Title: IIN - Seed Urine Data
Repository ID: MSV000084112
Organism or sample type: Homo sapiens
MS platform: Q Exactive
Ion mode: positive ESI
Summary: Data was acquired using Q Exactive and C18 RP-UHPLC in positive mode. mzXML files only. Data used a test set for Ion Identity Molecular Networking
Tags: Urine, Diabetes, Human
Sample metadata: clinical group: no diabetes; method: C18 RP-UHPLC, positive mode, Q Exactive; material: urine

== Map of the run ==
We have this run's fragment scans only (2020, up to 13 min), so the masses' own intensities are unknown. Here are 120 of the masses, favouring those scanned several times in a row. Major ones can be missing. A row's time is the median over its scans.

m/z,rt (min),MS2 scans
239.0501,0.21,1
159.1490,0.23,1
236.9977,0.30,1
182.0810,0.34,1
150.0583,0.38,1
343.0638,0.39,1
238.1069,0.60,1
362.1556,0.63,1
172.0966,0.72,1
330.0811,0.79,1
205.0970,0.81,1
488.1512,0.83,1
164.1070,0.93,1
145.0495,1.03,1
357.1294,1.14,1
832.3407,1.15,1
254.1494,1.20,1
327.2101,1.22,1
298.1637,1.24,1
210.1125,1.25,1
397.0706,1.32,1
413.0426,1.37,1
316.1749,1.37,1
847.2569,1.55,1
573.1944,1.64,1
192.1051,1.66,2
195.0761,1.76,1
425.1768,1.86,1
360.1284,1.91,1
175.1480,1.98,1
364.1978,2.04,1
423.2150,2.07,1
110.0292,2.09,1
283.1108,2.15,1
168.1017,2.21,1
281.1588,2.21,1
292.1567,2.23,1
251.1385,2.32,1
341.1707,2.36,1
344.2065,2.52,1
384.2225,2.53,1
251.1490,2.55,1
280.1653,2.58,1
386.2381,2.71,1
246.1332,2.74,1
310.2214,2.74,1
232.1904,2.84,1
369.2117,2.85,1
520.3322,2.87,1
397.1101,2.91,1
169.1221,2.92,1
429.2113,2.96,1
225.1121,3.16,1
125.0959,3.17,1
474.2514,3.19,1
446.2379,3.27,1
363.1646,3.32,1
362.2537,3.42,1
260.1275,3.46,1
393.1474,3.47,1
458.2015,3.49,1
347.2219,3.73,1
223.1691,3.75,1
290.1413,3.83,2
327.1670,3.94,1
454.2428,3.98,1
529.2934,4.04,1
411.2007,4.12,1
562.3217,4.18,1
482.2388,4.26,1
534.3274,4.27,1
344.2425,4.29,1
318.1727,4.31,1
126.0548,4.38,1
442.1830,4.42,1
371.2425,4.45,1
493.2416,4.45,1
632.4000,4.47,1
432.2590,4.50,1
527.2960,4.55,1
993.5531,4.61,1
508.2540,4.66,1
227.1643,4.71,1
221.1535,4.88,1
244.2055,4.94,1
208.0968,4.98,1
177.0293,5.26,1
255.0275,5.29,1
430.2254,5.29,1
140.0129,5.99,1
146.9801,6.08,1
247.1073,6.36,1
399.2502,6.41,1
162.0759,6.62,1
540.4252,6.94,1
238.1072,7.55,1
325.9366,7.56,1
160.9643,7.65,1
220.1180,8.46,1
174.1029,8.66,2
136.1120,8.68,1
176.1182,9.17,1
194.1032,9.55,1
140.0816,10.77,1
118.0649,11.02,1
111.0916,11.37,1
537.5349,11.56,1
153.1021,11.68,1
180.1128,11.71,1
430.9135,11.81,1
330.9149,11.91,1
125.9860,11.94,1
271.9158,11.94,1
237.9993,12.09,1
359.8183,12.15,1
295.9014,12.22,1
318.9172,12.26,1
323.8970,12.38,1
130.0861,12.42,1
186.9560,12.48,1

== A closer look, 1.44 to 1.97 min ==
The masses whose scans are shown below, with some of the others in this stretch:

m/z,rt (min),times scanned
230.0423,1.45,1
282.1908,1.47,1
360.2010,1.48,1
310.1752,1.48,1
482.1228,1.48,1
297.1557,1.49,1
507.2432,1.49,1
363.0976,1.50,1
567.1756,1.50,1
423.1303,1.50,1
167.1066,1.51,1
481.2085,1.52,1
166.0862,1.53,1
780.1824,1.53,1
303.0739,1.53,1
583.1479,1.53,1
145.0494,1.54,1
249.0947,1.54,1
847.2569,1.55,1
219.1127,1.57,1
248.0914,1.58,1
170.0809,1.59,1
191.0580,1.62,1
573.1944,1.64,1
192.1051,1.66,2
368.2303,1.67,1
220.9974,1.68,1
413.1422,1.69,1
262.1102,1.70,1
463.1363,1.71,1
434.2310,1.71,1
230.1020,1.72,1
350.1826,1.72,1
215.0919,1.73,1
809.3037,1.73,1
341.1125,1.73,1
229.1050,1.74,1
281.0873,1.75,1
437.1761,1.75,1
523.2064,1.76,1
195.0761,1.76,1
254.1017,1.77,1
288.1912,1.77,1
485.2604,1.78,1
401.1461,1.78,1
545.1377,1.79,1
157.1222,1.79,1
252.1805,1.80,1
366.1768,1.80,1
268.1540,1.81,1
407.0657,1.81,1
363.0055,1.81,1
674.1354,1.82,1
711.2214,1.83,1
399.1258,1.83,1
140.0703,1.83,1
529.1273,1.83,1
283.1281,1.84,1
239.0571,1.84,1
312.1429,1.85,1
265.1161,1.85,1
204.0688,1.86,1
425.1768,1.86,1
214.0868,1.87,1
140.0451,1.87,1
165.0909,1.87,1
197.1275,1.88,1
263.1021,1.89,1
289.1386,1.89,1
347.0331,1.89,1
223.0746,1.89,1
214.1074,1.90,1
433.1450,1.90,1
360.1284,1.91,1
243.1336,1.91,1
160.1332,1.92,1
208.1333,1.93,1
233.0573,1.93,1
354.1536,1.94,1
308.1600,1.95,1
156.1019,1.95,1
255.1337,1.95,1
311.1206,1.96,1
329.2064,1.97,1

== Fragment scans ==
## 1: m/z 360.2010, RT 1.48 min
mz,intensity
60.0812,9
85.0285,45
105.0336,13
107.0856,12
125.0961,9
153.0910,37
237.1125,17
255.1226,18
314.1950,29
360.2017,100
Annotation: Likely formula C17H29NO7 ([M+H]+, ion C17H30NO7+).
Peak assignments: 60.0812 C3H10N+; 85.0285 C4H5O2+; 105.0336 C7H5O+; 107.0856 C8H11+; 125.0961 C8H13O+; 153.0910 C9H13O2+; 255.1226 C13H19O5+ (C4H11NO2 lost); 314.1950 C16H28NO5+ (CH2O2 lost); 360.2017 C17H30NO7+ (precursor)

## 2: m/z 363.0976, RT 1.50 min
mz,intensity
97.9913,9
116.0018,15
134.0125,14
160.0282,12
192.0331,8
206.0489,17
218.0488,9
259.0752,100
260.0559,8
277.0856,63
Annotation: Reads as calcium adduct ion (CaC14H19N4O5+).

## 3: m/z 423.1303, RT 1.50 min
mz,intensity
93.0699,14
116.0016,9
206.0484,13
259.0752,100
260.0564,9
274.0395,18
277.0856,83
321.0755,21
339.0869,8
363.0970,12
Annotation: Low-mass fragments fit 93.0699 C7H9+.

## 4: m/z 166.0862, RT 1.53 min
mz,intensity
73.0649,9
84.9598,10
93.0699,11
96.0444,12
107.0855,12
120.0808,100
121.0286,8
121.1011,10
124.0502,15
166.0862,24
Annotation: Likely formula C9H11NO2 ([M+H]+, ion C9H12NO2+).
Peak assignments: 73.0649 C4H9O+ (C5H3NO lost); 93.0699 C7H9+ (C2H3NO2 lost); 96.0444 C5H6NO+ (C4H6O lost); 107.0855 C8H11+ (CHNO2 lost); 120.0808 C8H10N+ (CH2O2 lost); 121.0286 C7H5O2+ (C2H7N lost); 166.0862 C9H12NO2+ (precursor)
Structure candidates for C9H11NO2 [M+H]+, most likely first: 21% Phenylalanine, NC(Cc1ccccc1)C(=O)O; 79% none of these

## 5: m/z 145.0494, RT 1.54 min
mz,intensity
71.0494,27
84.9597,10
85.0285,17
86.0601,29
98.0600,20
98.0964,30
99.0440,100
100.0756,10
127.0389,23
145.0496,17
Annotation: Ion formula C6H9O4+; adduct and structure open.
Peak assignments: 71.0494 C4H7O+ (C2H2O3 lost); 85.0285 C4H5O2+ (C2H4O2 lost); 99.0440 C5H7O2+ (CH2O2 lost); 127.0389 C6H7O3+ (H2O lost); 145.0496 C6H9O4+ (precursor)

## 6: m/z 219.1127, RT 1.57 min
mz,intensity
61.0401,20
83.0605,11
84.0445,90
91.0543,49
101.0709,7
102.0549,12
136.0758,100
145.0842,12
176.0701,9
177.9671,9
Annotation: Ion formula C12H15N2O2+; adduct and structure open.
Peak assignments: 83.0605 C4H7N2+ (C8H8O2 lost); 84.0445 C4H6NO+ (C8H9NO lost); 91.0543 C7H7+ (C5H8N2O2 lost); 101.0709 C4H9N2O+ (C8H6O lost); 102.0549 C4H8NO2+ (C8H7N lost); 136.0758 C8H10NO+ (C4H5NO lost); 176.0701 C10H10NO2+ (C2H5N lost)

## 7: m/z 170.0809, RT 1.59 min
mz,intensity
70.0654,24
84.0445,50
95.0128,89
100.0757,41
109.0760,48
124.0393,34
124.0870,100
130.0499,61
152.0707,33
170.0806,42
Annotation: Ion formula C8H12NO3+; adduct and structure open.
Peak assignments: 70.0654 C4H8N+ (C4H4O3 lost); 84.0445 C4H6NO+ (C4H6O2 lost); 95.0128 C5H3O2+ (C3H9NO lost); 100.0757 C5H10NO+ (C3H2O2 lost); 124.0393 C6H6NO2+ (C2H6O lost); 130.0499 C5H8NO3+ (C3H4 lost); 152.0707 C8H10NO2+ (H2O lost); 170.0806 C8H12NO3+ (precursor)

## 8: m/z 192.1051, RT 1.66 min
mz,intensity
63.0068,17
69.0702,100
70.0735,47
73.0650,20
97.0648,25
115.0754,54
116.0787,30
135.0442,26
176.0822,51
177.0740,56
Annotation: Ion formula C8H18NO2S+; adduct and structure open. A better scan would help confirm this. Some main peaks are unassigned, so the spectrum may be mixed.

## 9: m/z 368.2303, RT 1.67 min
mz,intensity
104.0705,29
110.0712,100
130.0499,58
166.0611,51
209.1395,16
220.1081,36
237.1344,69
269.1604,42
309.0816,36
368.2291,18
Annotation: Tentatively CC(C)CC(NC(=O)C(Cc1cnc[nH]1)NC(=O)C(N)C(C)C)C(=O)O or a related isomer (C17H29N5O4, [M+H]+).
Peak assignments: 104.0705 C4H10NO2+; 110.0712 C5H8N3+; 130.0499 C5H8NO3+; 166.0611 C7H8N3O2+; 209.1395 C10H17N4O+ (C7H13NO3 lost); 220.1081 C11H14N3O2+ (C6H16N2O2 lost); 237.1344 C11H17N4O2+ (C6H13NO2 lost); 269.1604 C12H21N4O3+ (C5H9NO lost); 368.2291 C17H30N5O4+ (precursor)

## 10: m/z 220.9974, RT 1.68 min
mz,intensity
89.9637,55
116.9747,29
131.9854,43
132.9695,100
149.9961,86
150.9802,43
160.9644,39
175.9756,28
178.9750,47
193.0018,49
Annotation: Reads as inorganic or metal-containing ion.

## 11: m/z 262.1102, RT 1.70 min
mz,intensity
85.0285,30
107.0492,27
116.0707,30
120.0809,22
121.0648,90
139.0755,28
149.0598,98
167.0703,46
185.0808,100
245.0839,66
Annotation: Tentative composition C11H20NO4S+.
Peak assignments: 85.0285 C4H5O2+ (C7H15NO2S lost); 107.0492 C7H7O+; 116.0707 C5H10NO2+ (C6H10O2S lost); 120.0809 C8H10N+; 121.0648 C8H9O+; 139.0755 C8H11O2+ (C3H9NO2S lost); 149.0598 C9H9O2+; 167.0703 C9H11O3+; 185.0808 C9H13O4+ (C2H7NS lost); 245.0839 C11H17O4S+ (NH3 lost)

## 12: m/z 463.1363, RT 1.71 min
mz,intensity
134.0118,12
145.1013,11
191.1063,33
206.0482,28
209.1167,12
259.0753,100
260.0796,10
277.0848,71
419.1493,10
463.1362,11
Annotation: Low-mass fragments fit 145.1013 C11H13+.

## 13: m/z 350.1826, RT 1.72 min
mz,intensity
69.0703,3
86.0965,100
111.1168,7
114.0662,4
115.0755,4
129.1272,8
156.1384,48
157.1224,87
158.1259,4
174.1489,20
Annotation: Low-mass fragments fit 174.1489 C9H20NO2+, 157.1224 C9H17O2+, 156.1384 C9H18NO+, 129.1272 C8H17O+, 111.1168 C8H15+, 86.0965 C5H12N+. Often a marker: 86.0965 (leucine or isoleucine immonium); isomers are possible.

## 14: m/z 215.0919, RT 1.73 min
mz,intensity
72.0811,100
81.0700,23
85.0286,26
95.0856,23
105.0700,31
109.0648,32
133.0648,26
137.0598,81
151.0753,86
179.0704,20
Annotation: Likely formula C10H14O5 ([M+H]+, ion C10H15O5+).
Peak assignments: 81.0700 C6H9+ (C4H6O5 lost); 85.0286 C4H5O2+ (C6H10O3 lost); 95.0856 C7H11+ (C3H4O5 lost); 105.0700 C8H9+ (C2H6O5 lost); 109.0648 C7H9O+ (C3H6O4 lost); 133.0648 C9H9O+; 137.0598 C8H9O2+ (C2H6O3 lost); 151.0753 C9H11O2+ (CH2O2 + H2O lost); 179.0704 C10H11O3+ (2 H2O lost)

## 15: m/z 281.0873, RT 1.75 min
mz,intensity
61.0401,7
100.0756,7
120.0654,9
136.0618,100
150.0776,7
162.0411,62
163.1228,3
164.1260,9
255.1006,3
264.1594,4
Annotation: Low-mass fragments fit 162.0411 C6H4N5O+, 136.0618 C5H6N5+, 120.0654 C4H10NO3+, 100.0756 C5H10NO+. Often a marker: 136.0618 (protonated adenine); isomers are possible.

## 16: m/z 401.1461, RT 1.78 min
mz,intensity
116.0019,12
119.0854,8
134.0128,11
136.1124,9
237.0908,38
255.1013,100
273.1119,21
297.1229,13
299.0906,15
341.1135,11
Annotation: Low-mass fragments fit 136.1124 C9H14N+, 119.0854 C9H11+.

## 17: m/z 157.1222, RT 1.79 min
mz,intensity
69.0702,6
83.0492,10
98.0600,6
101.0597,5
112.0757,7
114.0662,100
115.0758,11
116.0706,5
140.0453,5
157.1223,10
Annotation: Likely formula C9H16O2 ([M+H]+, ion C9H17O2+).

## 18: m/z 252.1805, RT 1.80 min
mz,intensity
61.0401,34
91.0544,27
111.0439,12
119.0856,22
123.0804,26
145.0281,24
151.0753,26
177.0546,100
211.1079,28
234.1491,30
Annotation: No annotation.

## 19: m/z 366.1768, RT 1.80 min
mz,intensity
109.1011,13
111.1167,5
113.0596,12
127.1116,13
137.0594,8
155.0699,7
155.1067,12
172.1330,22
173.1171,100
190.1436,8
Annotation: Tentative formulas, best first: C15H28NO9+ 0.18. Low-mass fragments fit 173.1171 C9H17O3+, 172.1330 C9H18NO2+, 155.1067 C9H15O2+, 127.1116 C8H15O+, 113.0596 C6H9O2+, 111.1167 C8H15+, 109.1011 C8H13+.

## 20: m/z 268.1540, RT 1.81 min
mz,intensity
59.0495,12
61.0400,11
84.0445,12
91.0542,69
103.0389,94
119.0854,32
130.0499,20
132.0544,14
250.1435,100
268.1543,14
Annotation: Tentative composition C14H22NO4+.
Peak assignments: 59.0495 C3H7O+; 84.0445 C4H6NO+ (C10H16O3 lost); 91.0542 C7H7+ (C7H15NO4 lost); 103.0389 C4H7O3+ (C10H15NO lost); 119.0854 C9H11+ (C5H11NO4 lost); 130.0499 C5H8NO3+ (C9H14O lost); 250.1435 C14H20NO3+ (H2O lost); 268.1543 C14H22NO4+ (precursor)

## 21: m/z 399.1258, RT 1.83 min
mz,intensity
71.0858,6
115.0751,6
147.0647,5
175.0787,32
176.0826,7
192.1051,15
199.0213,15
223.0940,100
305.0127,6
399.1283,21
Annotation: Tentative composition C16H24NaO10+.
Peak assignments: 71.0858 C5H11+; 115.0751 C6H11O2+; 147.0647 C6H11O4+; 199.0213 C6H8NaO6+; 223.0940 C10H16NaO4+ (C6H8O6 lost); 399.1283 C16H24NaO10+ (precursor)

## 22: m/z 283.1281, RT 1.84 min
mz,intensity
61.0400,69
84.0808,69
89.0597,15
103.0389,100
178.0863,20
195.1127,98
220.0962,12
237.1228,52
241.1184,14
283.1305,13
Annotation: Likely formula C13H18N2O5 ([M+H]+, ion C13H19N2O5+).
Peak assignments: 84.0808 C5H10N+ (C8H9NO5 lost); 89.0597 C4H9O2+ (C9H10N2O3 lost); 103.0389 C4H7O3+ (C9H12N2O2 lost); 178.0863 C10H12NO2+ (C3H7NO3 lost); 195.1127 C10H15N2O2+ (C3H4O3 lost); 220.0962 C12H14NO3+ (CH5NO2 lost); 237.1228 C12H17N2O3+ (CH2O2 lost); 241.1184 C11H17N2O4+ (C2H2O lost); 283.1305 C13H19N2O5+ (precursor)

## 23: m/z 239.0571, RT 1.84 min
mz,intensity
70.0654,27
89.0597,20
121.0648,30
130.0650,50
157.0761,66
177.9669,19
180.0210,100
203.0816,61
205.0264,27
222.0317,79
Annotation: Likely formula C11H11ClN2O2 ([M+H]+, ion C11H12ClN2O2+).
Peak assignments: 70.0654 C4H8N+ (C7H4ClNO2 lost); 121.0648 C8H9O+ (C3H3ClN2O lost); 130.0650 C9H8N+ (C2H4ClNO2 lost); 157.0761 C10H9N2+ (CH3ClO2 lost); 180.0210 C9H7ClNO+ (C2H5NO lost); 203.0816 C11H11N2O2+ (HCl lost); 222.0317 C11H9ClNO2+ (NH3 lost)

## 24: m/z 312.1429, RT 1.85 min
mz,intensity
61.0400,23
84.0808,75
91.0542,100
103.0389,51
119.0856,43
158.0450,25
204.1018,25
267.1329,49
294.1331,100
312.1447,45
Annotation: Tentative composition C15H22NO6+.
Peak assignments: 84.0808 C5H10N+; 91.0542 C7H7+; 103.0389 C4H7O3+; 119.0856 C9H11+ (C6H11NO6 lost); 158.0450 C6H8NO4+ (C9H14O2 lost); 204.1018 C12H14NO2+ (C3H8O4 lost); 294.1331 C15H20NO5+ (H2O lost); 312.1447 C15H22NO6+ (precursor)

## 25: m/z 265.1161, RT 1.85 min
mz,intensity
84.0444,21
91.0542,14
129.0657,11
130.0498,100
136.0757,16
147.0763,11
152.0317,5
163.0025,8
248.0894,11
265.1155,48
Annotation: Ion formula C13H17N2O4+; adduct and structure open.
Peak assignments: 84.0444 C4H6NO+ (C9H11NO3 lost); 91.0542 C7H7+ (C6H10N2O4 lost); 129.0657 C5H9N2O2+ (C8H8O2 lost); 130.0498 C5H8NO3+ (C8H9NO lost); 136.0757 C8H10NO+ (C5H7NO3 lost); 147.0763 C5H11N2O3+ (C8H6O lost); 265.1155 C13H17N2O4+ (precursor)

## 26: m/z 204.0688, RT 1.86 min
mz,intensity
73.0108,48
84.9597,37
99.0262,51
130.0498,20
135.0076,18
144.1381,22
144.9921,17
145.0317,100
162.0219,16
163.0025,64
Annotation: Likely formula C8H13NO3S ([M+H]+, ion C8H14NO3S+).
Peak assignments: 73.0108 C3H5S+ (C5H9NO3 lost); 99.0262 C5H7S+ (C3H7NO3 lost); 130.0498 C5H8NO3+ (C3H6S lost); 145.0317 C6H9O2S+ (C2H5NO lost); 162.0219 C5H8NO3S+ (C3H6 lost)
Structure candidates for C8H13NO3S [M+H]+, most likely first: 11% 3-acetyl-2-ethyl-1,3-thiazolidine-4-carboxylic acid, CCC1SCC(C(=O)O)N1C(C)=O; 11% N-acetyl-S-allylcysteine, C=CCSCC(NC(C)=O)C(=O)O; 78% none of these

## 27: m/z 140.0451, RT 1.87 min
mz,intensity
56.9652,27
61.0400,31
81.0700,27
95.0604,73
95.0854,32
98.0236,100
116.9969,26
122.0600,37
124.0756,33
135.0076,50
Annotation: Tentative composition C5H6N3O2+. This ion alone may not settle the call. Some main peaks are unassigned, so the spectrum may be mixed.

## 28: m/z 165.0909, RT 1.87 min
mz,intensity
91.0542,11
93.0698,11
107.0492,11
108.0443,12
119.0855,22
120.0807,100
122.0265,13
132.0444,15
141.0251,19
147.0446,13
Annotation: Losses from the precursor: CH2O2 to 119.0855. Low-mass fragments fit 120.0807 C8H10N+, 119.0855 C9H11+, 108.0443 C6H6NO+, 107.0492 C7H7O+, 93.0698 C7H9+, 91.0542 C7H7+. Often a marker: 120.0807 (phenylalanine immonium); isomers are possible.

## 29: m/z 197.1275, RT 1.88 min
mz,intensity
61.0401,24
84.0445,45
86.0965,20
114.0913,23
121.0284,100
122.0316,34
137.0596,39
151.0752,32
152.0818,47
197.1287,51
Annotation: Tentative composition C10H17N2O2+.
Peak assignments: 84.0445 C4H6NO+ (C6H11NO lost); 86.0965 C5H12N+ (C5H5NO2 lost); 114.0913 C6H12NO+ (C4H5NO lost); 137.0596 C8H9O2+ (C2H8N2 lost); 151.0752 C9H11O2+ (CH6N2 lost); 197.1287 C10H17N2O2+ (precursor)

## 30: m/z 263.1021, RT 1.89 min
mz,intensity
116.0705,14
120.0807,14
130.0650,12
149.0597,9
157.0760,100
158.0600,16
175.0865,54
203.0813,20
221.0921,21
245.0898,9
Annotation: Ion formula C13H15N2O4+; adduct and structure open. Likely class: Indoles and derivatives.
Peak assignments: 116.0705 C5H10NO2+ (C8H5NO2 lost); 120.0807 C8H10N+ (C5H5NO4 lost); 130.0650 C9H8N+ (C4H7NO4 lost); 149.0597 C9H9O2+ (C4H6N2O2 lost); 157.0760 C10H9N2+ (C3H6O4 lost); 158.0600 C10H8NO+ (C3H7NO3 lost); 175.0865 C10H11N2O+ (C3H4O3 lost); 203.0813 C11H11N2O2+ (C2H4O2 lost); 221.0921 C11H13N2O3+ (C2H2O lost)

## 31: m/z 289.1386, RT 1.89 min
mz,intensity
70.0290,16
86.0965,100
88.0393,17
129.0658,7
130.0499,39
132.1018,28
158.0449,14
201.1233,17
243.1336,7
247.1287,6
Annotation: Likely formula C12H20N2O6 ([M+H]+, ion C12H21N2O6+). Likely class: Carboxylic acids and derivatives.
Peak assignments: 70.0290 C3H4NO+; 86.0965 C5H12N+; 88.0393 C3H6NO2+; 129.0658 C5H9N2O2+ (C7H12O4 lost); 130.0499 C5H8NO3+ (C7H13NO3 lost); 132.1018 C6H14NO2+ (C6H7NO4 lost); 158.0449 C6H8NO4+ (C6H13NO2 lost); 201.1233 C9H17N2O3+ (C3H4O3 lost); 243.1336 C11H19N2O4+ (CH2O2 lost); 247.1287 C10H19N2O5+ (C2H2O lost)

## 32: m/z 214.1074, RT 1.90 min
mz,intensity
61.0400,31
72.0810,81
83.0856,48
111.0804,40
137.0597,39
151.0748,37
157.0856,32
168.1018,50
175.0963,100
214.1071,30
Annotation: Ion formula C10H16NO4+; adduct and structure open.
Peak assignments: 72.0810 C4H10N+ (C6H6O4 lost); 83.0856 C6H11+ (C4H5NO4 lost); 111.0804 C7H11O+ (C3H5NO3 lost); 137.0597 C8H9O2+ (C2H7NO2 lost); 151.0748 C9H11O2+ (CH5NO2 lost); 157.0856 C8H13O3+ (C2H3NO lost); 168.1018 C9H14NO2+ (CH2O2 lost); 175.0963 C8H15O4+ (C2HN lost); 214.1071 C10H16NO4+ (precursor)

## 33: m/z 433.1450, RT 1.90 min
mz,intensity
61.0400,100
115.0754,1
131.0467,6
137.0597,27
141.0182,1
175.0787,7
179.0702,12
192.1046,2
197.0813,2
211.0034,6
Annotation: Tentative formulas, best first: C18H29N2O6S2+ 0.17.

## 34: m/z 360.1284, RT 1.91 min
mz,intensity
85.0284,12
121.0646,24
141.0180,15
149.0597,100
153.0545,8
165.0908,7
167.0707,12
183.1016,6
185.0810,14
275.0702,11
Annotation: Ion formula C15H22NO9+; adduct and structure open. Likely class: Organooxygen compounds.
Peak assignments: 85.0284 C4H5O2+; 121.0646 C8H9O+; 141.0180 C6H5O4+; 149.0597 C9H9O2+; 153.0545 C8H9O3+; 165.0908 C10H13O2+ (C5H9NO7 lost); 167.0707 C9H11O3+ (C6H11NO6 lost); 183.1016 C10H15O3+ (C5H7NO6 lost); 185.0810 C9H13O4+ (C6H9NO5 lost)

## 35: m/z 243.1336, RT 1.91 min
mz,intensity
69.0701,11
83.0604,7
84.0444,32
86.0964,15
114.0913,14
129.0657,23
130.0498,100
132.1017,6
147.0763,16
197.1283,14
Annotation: Ion formula C11H19N2O4+; adduct and structure open.
Peak assignments: 69.0701 C5H9+ (C6H10N2O4 lost); 83.0604 C4H7N2+ (C7H12O4 lost); 84.0444 C4H6NO+ (C7H13NO3 lost); 86.0964 C5H12N+ (C6H7NO4 lost); 114.0913 C6H12NO+ (C5H7NO3 lost); 129.0657 C5H9N2O2+ (C6H10O2 lost); 130.0498 C5H8NO3+ (C6H11NO lost); 132.1017 C6H14NO2+ (C5H5NO2 lost); 147.0763 C5H11N2O3+ (C6H8O lost); 197.1283 C10H17N2O2+ (CH2O2 lost)

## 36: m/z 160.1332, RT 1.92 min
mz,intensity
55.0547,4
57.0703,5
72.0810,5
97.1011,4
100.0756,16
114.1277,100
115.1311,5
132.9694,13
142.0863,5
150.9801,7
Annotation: Ion formula C8H18NO2+; adduct and structure open. Likely class: Carboxylic acids and derivatives.
Peak assignments: 55.0547 C4H7+ (C4H11NO2 lost); 57.0703 C4H9+ (C4H9NO2 lost); 72.0810 C4H10N+ (C4H8O2 lost); 97.1011 C7H13+ (CH5NO2 lost); 100.0756 C5H10NO+ (C3H8O lost); 114.1277 C7H16N+ (CH2O2 lost)

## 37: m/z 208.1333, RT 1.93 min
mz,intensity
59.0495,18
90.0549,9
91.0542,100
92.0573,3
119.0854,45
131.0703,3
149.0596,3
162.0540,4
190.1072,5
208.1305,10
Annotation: Ion formula C12H18NO2+; adduct and structure open.
Peak assignments: 59.0495 C3H7O+ (C9H11NO lost); 90.0549 C3H8NO2+ (C9H10 lost); 91.0542 C7H7+ (C5H11NO2 lost); 119.0854 C9H11+ (C3H7NO2 lost)

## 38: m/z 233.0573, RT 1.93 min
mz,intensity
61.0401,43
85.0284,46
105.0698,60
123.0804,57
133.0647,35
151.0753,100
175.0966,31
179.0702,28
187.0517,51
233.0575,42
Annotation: Tentative composition C10H14ClO4+.
Peak assignments: 85.0284 C4H5O2+ (C6H9ClO2 lost); 105.0698 C8H9+ (C2H5ClO4 lost); 123.0804 C8H11O+ (C2H3ClO3 lost); 133.0647 C9H9O+; 151.0753 C9H11O2+ (CH3ClO2 lost); 179.0702 C10H11O3+; 187.0517 C9H12ClO2+ (CH2O2 lost); 233.0575 C10H14ClO4+ (precursor)

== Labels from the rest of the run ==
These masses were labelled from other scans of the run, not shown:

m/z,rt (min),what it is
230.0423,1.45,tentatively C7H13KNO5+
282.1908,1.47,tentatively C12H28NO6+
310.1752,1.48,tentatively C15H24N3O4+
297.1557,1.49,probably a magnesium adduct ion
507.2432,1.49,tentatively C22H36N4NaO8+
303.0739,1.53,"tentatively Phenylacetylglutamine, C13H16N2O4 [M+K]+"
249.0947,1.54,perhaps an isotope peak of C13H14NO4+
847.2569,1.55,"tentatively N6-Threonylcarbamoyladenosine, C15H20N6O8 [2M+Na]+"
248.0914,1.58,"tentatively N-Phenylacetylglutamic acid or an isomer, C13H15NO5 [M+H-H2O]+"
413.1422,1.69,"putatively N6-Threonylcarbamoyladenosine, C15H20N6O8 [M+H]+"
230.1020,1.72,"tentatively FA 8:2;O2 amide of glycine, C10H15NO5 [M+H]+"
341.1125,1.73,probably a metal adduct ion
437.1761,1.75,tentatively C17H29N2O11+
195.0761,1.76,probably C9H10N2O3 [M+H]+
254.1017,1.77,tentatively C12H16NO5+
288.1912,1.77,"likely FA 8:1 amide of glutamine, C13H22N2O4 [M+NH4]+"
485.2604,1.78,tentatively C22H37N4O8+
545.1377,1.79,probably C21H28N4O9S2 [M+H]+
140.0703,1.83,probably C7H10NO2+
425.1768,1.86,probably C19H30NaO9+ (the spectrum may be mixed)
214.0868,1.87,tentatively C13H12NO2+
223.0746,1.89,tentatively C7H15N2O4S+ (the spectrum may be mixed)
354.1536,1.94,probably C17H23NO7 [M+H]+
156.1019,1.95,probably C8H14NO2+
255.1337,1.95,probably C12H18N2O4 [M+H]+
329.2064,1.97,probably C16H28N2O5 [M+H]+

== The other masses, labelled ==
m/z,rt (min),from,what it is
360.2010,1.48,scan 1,probably C17H29NO7 [M+H]+
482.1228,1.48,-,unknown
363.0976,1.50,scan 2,probably a calcium adduct ion
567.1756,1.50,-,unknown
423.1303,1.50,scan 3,unknown
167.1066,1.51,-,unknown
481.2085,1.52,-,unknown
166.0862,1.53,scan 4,probably C9H11NO2 [M+H]+
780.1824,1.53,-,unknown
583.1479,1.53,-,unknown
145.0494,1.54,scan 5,C6H9O4+
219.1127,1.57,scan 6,C12H15N2O2+
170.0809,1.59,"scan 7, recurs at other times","C8H12NO3+ (perhaps background, or a peak's tail)"
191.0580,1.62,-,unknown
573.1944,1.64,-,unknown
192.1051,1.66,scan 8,probably C8H18NO2S+ (the spectrum may be mixed)
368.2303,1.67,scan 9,"tentatively CC(C)CC(NC(=O)C(Cc1cnc[nH]1)NC(=O)C(N)C(C)C)C(=O)O or an isomer, C17H29N5O4 [M+H]+"
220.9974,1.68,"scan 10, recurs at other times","probably an inorganic or metal-containing ion (perhaps background, or a peak's tail)"
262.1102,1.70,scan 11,tentatively C11H20NO4S+
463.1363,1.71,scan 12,unknown
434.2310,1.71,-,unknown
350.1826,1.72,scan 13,unknown
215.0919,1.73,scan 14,probably C10H14O5 [M+H]+
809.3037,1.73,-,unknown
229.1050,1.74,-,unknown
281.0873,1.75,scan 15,unknown
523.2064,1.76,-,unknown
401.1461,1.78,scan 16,unknown
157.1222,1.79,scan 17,probably C9H16O2 [M+H]+
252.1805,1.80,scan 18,unknown
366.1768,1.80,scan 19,unknown
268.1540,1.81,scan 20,tentatively C14H22NO4+
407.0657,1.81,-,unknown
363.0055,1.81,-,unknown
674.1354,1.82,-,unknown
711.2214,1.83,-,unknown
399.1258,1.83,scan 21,tentatively C16H24NaO10+
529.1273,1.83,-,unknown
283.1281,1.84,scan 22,probably C13H18N2O5 [M+H]+
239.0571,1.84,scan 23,probably C11H11ClN2O2 [M+H]+
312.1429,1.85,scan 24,tentatively C15H22NO6+
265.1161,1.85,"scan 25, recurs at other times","C13H17N2O4+ (perhaps background, or a peak's tail)"
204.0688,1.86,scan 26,probably C8H13NO3S [M+H]+
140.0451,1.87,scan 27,tentatively C5H6N3O2+ (the spectrum may be mixed)
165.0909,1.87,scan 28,unknown
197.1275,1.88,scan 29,tentatively C10H17N2O2+
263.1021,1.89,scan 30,C13H15N2O4+
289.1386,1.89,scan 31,probably C12H20N2O6 [M+H]+
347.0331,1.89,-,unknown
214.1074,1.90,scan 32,C10H16NO4+
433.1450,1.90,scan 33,unknown
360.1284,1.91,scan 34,C15H22NO9+
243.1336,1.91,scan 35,C11H19N2O4+
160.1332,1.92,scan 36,C8H18NO2+
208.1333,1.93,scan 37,C12H18NO2+
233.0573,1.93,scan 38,tentatively C10H14ClO4+
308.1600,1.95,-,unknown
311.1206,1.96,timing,probably [M+Na]+ of the molecule that gives 289.1386 (C12H20N2O6)

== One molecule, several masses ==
- At 1.89 min, 2 masses probably come from one molecule, C12H20N2O6: 289.1386 [M+H]+ and 311.1206 [M+Na]+.